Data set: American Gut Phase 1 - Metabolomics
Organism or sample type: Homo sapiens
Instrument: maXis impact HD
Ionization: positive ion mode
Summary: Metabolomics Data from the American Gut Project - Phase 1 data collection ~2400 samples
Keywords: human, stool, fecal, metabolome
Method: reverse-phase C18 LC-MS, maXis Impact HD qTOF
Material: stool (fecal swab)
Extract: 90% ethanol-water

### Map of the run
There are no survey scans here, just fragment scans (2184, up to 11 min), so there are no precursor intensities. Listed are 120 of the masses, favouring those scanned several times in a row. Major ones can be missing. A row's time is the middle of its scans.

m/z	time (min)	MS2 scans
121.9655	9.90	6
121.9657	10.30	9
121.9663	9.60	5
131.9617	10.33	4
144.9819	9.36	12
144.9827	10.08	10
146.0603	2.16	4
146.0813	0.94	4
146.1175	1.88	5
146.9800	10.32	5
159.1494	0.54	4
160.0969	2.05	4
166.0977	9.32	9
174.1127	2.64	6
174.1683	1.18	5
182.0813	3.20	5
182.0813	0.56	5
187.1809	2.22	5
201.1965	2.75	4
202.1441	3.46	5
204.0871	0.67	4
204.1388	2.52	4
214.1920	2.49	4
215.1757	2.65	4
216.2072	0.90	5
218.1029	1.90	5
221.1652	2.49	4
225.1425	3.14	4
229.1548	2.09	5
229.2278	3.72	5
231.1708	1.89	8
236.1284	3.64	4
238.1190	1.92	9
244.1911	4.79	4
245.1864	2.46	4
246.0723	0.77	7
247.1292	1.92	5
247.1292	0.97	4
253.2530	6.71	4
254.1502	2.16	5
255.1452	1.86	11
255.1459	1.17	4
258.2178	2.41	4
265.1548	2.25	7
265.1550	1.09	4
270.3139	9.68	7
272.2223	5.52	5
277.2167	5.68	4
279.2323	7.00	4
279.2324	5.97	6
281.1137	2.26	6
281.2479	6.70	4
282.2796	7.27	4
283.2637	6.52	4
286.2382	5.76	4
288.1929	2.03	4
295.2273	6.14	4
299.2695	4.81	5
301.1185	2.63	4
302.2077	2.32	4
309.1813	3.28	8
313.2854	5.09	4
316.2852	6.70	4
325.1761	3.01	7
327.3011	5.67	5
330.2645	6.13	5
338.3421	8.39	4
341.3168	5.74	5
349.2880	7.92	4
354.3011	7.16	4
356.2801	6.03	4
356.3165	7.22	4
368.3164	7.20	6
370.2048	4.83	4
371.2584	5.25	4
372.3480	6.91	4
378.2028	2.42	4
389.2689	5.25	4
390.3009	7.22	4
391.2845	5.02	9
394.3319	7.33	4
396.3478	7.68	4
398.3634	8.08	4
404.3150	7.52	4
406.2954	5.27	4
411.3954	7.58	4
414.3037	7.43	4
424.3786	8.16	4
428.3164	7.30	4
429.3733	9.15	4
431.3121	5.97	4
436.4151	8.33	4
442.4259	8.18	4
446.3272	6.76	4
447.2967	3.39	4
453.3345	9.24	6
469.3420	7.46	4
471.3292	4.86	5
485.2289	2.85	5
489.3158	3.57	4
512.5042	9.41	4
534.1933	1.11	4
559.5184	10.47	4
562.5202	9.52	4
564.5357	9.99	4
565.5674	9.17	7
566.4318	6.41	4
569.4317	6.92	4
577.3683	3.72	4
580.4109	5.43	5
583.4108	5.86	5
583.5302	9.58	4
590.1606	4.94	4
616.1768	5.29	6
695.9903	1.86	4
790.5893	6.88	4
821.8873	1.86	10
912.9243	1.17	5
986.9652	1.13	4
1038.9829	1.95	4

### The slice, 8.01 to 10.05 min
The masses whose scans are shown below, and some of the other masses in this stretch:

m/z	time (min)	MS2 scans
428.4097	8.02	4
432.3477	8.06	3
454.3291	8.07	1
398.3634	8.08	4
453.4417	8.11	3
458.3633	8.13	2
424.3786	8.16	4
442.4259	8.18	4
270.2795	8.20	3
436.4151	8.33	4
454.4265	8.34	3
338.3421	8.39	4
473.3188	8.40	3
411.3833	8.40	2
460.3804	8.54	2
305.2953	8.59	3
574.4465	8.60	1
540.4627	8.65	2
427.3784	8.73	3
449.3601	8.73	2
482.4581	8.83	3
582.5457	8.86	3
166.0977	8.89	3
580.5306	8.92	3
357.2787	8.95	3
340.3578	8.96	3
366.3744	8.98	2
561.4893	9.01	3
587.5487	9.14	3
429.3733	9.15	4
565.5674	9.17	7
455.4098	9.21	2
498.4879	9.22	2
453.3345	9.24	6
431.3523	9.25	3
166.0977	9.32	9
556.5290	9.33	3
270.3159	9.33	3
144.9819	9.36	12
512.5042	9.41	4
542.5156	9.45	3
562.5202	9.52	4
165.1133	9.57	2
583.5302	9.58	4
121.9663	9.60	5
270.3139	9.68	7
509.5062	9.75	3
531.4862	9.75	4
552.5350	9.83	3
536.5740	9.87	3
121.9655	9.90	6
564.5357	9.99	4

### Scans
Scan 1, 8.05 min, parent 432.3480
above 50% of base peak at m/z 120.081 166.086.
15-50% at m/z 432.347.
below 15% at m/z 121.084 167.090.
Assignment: C27H45NO3, [M+H]+, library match (level 2). SMILES CCCCCCCCCCCCCCCCCC(=O)NC(Cc1ccccc1)C(=O)O Chain isomers are possible.

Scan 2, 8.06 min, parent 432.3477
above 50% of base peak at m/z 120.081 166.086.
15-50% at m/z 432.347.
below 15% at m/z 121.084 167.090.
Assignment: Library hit: C(CCCCCCCCCCCCCCCC)C(=O)NC(Cc1ccccc1)C(=O)O; C27H45NO3; [M+H]+. Chain isomers are possible.

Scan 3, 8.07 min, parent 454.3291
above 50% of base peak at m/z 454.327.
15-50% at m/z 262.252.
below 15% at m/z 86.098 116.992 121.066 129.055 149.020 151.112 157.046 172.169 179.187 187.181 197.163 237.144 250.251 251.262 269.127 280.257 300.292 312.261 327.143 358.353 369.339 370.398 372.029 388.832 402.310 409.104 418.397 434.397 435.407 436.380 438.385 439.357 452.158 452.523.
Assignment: Elutes with scan 1, and the two masses fit one molecule, C27H45NO3, as [M+H]+ there and [M+Na]+ here. So this ion is probably C27H45NNaO3+.

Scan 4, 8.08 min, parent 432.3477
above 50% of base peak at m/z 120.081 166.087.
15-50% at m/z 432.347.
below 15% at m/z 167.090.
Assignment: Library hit: CCCCCCCCCCCCCCCCCC(=O)NC(Cc1ccccc1)C(=O)O; C27H45NO3; [M+H]+. Chain, branch and double-bond positions are not determined.

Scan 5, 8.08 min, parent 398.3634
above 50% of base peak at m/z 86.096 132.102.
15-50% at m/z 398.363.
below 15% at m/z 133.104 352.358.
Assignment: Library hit: C(CCCCCCCCCCC)CCCCCC(=O)NC(CC(C)C)C(=O)O; C24H47NO3; [M+H]+. Chain, branch and double-bond positions are not determined.

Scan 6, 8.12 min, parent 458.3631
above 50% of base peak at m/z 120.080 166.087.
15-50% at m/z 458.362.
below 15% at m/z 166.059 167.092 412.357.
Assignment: Ion formula C29H48NO3+; adduct and structure open. (p = 0.96)

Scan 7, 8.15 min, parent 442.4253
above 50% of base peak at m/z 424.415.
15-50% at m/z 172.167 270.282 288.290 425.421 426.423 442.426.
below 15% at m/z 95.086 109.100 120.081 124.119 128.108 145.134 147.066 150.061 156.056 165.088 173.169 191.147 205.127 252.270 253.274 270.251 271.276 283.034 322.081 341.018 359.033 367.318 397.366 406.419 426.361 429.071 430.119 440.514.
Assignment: Mass differences fit H2O to 424.415. Probably Cer 27:0;O2, C27H55NO3, as [M+H]+.

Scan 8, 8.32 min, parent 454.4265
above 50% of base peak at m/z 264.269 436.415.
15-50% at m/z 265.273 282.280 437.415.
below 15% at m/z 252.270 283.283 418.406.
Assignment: Cer 28:1;O2, C28H55NO3, [M+H]+; ceramide by its class-specific fragments. Sum composition; the individual chains are not resolved.

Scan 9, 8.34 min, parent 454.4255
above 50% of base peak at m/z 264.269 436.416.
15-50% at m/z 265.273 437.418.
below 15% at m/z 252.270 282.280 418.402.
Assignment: Level 3: Cer 28:1;O2 | C28H55NO3 | [M+H]+.

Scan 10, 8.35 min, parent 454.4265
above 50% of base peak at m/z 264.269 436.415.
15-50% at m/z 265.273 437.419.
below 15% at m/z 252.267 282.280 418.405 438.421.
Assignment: ceramide; Cer 28:1;O2; C28H55NO3; [M+H]+.

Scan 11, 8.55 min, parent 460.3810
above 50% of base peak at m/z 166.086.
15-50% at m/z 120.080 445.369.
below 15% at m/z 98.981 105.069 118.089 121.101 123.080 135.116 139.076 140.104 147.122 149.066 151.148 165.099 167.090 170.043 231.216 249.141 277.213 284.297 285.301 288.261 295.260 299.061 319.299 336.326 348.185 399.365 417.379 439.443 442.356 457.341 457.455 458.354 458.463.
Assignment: [M+H]+ of C29H49NO3; a weak lead is Phe-C20:0, CCCCCCCCCCCCCCCCCCCC(=O)NC(Cc1ccccc1)C(=O)O or something close to it. A better scan would help confirm this. (p = 0.69).
Structure candidates for C29H49NO3 [M+H]+, most likely first:
- Phe-C20:0, CCCCCCCCCCCCCCCCCCCC(=O)NC(Cc1ccccc1)C(=O)O 0.38
- none of these 0.62

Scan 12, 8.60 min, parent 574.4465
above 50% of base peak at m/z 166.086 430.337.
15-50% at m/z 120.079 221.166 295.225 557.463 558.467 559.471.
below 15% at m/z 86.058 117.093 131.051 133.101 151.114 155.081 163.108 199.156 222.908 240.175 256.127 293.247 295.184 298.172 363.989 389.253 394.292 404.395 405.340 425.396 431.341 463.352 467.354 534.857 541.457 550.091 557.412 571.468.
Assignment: Low-mass fragments fit 163.108 C6H15N2O3+, 155.081 C7H11N2O2+.

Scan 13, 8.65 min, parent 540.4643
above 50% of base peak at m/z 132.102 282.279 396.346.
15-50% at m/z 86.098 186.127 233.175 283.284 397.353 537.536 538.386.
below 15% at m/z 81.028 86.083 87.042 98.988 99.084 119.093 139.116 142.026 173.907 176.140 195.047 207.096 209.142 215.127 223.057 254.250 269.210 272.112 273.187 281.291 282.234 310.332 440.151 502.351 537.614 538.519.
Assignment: Low-mass fragments fit 132.102 C6H14NO2+. Ranked ion formulas (unconfirmed): C32H62NO5+ 0.19.

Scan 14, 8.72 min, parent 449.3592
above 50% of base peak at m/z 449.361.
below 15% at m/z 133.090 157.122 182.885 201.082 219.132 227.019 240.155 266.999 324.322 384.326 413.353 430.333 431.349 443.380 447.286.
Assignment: Mass differences fit H2O to 431.349. Best ion formula, uncertain: C26H50NaO4+. This ion alone may not settle the call.

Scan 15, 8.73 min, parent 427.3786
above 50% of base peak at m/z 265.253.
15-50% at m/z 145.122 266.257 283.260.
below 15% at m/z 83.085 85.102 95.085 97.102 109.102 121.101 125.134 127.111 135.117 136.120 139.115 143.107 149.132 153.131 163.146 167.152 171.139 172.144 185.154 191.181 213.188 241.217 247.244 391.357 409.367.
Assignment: Likely formula C26H50O4 ([M+H]+, ion C26H51O4+). (p = 0.97). Likely class: Fatty Acyls.
Structure candidates for C26H50O4 [M+H]+, most likely first:
- FAHFA 26:0, CCCCCCCCCC(CCCCCCCC(=O)O)OC(=O)CCCCCCC 0.19
- 12-octanoyloxyoctadecanoic acid, CCCCCCCC(=O)OC(CCCCCC)CCCCCCCCCCC(=O)O 0.16
- none of these 0.65

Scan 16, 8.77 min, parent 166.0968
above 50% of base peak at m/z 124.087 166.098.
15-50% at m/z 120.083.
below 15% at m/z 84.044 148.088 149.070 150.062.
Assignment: Likely formula C8H11N3O ([M+H]+, ion C8H12N3O+). (p = 0.97).
Structure candidates for C8H11N3O [M+H]+, most likely first:
- CC(=O)Nc1cnc(C)nc1C (in silico) 0.07
- N-(2,5-dimethylpyrimidin-4-yl)acetamide, CC(=O)Nc1nc(C)ncc1C (in silico) 0.07
- N-(4,6-dimethylpyrimidin-2-yl)acetamide, CC(=O)Nc1nc(C)cc(C)n1 0.06
- 1-(4,6-dimethyl-1,3,5-triazin-2-yl)propan-2-one, CC(=O)Cc1nc(C)nc(C)n1 0.06
- N-(2,6-dimethylpyrimidin-4-yl)acetamide, CC(=O)Nc1cc(C)nc(C)n1 (in silico) 0.03
- none of these 0.71

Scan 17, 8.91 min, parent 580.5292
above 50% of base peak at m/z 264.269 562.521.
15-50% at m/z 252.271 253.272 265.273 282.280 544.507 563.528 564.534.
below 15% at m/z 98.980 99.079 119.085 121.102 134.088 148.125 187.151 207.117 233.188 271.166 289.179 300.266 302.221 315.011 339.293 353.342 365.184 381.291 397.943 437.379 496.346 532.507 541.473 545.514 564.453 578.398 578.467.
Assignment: Likely formula C36H69NO4 ([M+H]+, ion C36H70NO4+). (p = 0.95)

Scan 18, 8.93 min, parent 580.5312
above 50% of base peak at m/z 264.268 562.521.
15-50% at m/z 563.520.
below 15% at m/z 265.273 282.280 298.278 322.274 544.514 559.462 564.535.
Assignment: Likely formula C36H69NO4 ([M+H]+, ion C36H70NO4+). (p = 0.95) Likely class: Sphingolipids.

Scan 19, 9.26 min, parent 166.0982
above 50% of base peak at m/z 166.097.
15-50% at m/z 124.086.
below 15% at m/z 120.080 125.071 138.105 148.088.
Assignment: Likely formula C8H11N3O ([M+H]+, ion C8H12N3O+). (p = 0.95).
Structure candidates for C8H11N3O [M+H]+, most likely first:
- N-(2,5-dimethylpyrimidin-4-yl)acetamide, CC(=O)Nc1nc(C)ncc1C (in silico) 0.05
- N-(4,6-dimethylpyrimidin-2-yl)acetamide, CC(=O)Nc1nc(C)cc(C)n1 0.04
- CC(=O)Nc1cnc(C)nc1C (in silico) 0.03
- none of these 0.88

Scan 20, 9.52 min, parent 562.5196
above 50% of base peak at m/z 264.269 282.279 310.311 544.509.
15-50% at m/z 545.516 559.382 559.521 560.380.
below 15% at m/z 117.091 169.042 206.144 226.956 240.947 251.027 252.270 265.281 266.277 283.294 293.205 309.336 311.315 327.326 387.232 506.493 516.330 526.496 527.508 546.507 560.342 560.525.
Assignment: The fragments point to ceramide: Cer 18:1;O2/18:2, C36H67NO3, [M+H]+. Double-bond positions are not determined.

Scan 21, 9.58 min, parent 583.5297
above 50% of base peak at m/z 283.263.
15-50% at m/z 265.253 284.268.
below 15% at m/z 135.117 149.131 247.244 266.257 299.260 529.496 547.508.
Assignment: Likely formula C36H70O5 ([M+H]+, ion C36H71O5+). (p = 0.97). Likely class: Fatty Acyls.
Structure candidates for C36H70O5 [M+H]+, most likely first:
- 12-(12-hydroxyoctadecanoyloxy)octadecanoic acid, CCCCCCC(O)CCCCCCCCCCC(=O)OC(CCCCCC)CCCCCCCCCCC(=O)O 0.13
- 12-(7-hydroxyoctadecanoyloxy)octadecanoic acid, CCCCCCCCCCCC(O)CCCCCC(=O)OC(CCCCCC)CCCCCCCCCCC(=O)O 0.06
- none of these 0.81

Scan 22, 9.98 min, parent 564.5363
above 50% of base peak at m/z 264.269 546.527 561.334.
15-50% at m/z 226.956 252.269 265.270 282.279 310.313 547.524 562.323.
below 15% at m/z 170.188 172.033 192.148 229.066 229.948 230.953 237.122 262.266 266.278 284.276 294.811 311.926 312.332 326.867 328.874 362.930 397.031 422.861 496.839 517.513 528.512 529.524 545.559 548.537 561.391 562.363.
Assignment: [M+H]+ of Cer 18:1;O2/18:1, C36H69NO3 (rule-based lipid annotation).

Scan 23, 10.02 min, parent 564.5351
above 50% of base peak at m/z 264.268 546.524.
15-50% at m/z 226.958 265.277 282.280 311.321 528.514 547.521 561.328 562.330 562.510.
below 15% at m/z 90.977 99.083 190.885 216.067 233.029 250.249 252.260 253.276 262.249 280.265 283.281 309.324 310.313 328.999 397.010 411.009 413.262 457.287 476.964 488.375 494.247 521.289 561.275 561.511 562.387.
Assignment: Level 3: Cer 18:1;O2/18:1 | C36H69NO3 | [M+H]+.

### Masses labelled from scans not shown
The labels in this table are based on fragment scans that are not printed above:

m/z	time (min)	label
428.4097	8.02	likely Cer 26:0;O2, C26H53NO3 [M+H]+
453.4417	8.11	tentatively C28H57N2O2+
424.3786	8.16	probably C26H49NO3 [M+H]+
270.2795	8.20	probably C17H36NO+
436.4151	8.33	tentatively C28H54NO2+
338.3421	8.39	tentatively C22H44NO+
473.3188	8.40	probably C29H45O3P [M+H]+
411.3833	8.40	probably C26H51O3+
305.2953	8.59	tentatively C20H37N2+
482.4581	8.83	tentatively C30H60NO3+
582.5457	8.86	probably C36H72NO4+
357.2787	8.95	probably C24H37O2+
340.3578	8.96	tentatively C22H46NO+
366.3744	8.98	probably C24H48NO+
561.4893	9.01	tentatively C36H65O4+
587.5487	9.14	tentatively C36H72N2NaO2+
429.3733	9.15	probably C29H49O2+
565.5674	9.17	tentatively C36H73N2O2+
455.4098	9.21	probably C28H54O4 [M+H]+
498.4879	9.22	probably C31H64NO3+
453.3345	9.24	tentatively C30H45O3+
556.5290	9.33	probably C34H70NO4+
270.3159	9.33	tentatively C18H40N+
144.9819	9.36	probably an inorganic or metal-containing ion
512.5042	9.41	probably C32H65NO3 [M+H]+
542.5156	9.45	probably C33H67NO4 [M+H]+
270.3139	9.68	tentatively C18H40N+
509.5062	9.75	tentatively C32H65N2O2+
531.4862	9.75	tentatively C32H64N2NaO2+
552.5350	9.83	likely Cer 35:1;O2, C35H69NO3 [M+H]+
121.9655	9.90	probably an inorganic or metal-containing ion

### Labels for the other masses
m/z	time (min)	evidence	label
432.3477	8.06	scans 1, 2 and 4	putatively CCCCCCCCCCCCCCCCCC(=O)NC(Cc1ccccc1)C(=O)O or an isomer, C27H45NO3 [M+H]+
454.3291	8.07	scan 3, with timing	probably [M+Na]+ of the molecule that gives 432.3477 (putatively CCCCCCCCCCCCCCCCCC(=O)NC(Cc1ccccc1)C(=O)O or an isomer)
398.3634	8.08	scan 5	putatively CCCCCCCCCCCCCCCCCC(=O)NC(CC(C)C)C(=O)O or an isomer, C24H47NO3 [M+H]+
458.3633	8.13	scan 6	C29H48NO3+
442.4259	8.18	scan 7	likely Cer 27:0;O2, C27H55NO3 [M+H]+
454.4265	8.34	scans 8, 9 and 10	Cer 28:1;O2, C28H55NO3 [M+H]+
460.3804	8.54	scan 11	tentatively Phe-C20:0 or an isomer, C29H49NO3 [M+H]+
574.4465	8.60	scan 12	unknown
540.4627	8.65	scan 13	unknown
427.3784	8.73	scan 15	probably C26H50O4 [M+H]+
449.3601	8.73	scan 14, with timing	probably [M+Na]+ of the molecule that gives 427.3784 (C26H50O4)
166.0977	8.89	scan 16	probably C8H11N3O [M+H]+
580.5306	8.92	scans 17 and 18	probably C36H69NO4 [M+H]+
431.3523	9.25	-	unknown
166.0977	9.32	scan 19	probably C8H11N3O [M+H]+
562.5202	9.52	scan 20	Cer 18:1;O2/18:2, C36H67NO3 [M+H]+
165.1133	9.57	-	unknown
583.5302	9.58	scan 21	probably C36H70O5 [M+H]+
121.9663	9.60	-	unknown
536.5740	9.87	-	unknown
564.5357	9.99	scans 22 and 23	Cer 18:1;O2/18:1, C36H69NO3 [M+H]+

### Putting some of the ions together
- At 8.06 min, 2 masses probably come from one molecule, putatively CCCCCCCCCCCCCCCCCC(=O)NC(Cc1ccccc1)C(=O)O or an isomer (C27H45NO3): 432.3477 [M+H]+ and 454.3291 [M+Na]+.
- At 8.73 min, 2 masses probably come from one molecule, C26H50O4: 427.3784 [M+H]+ and 449.3601 [M+Na]+.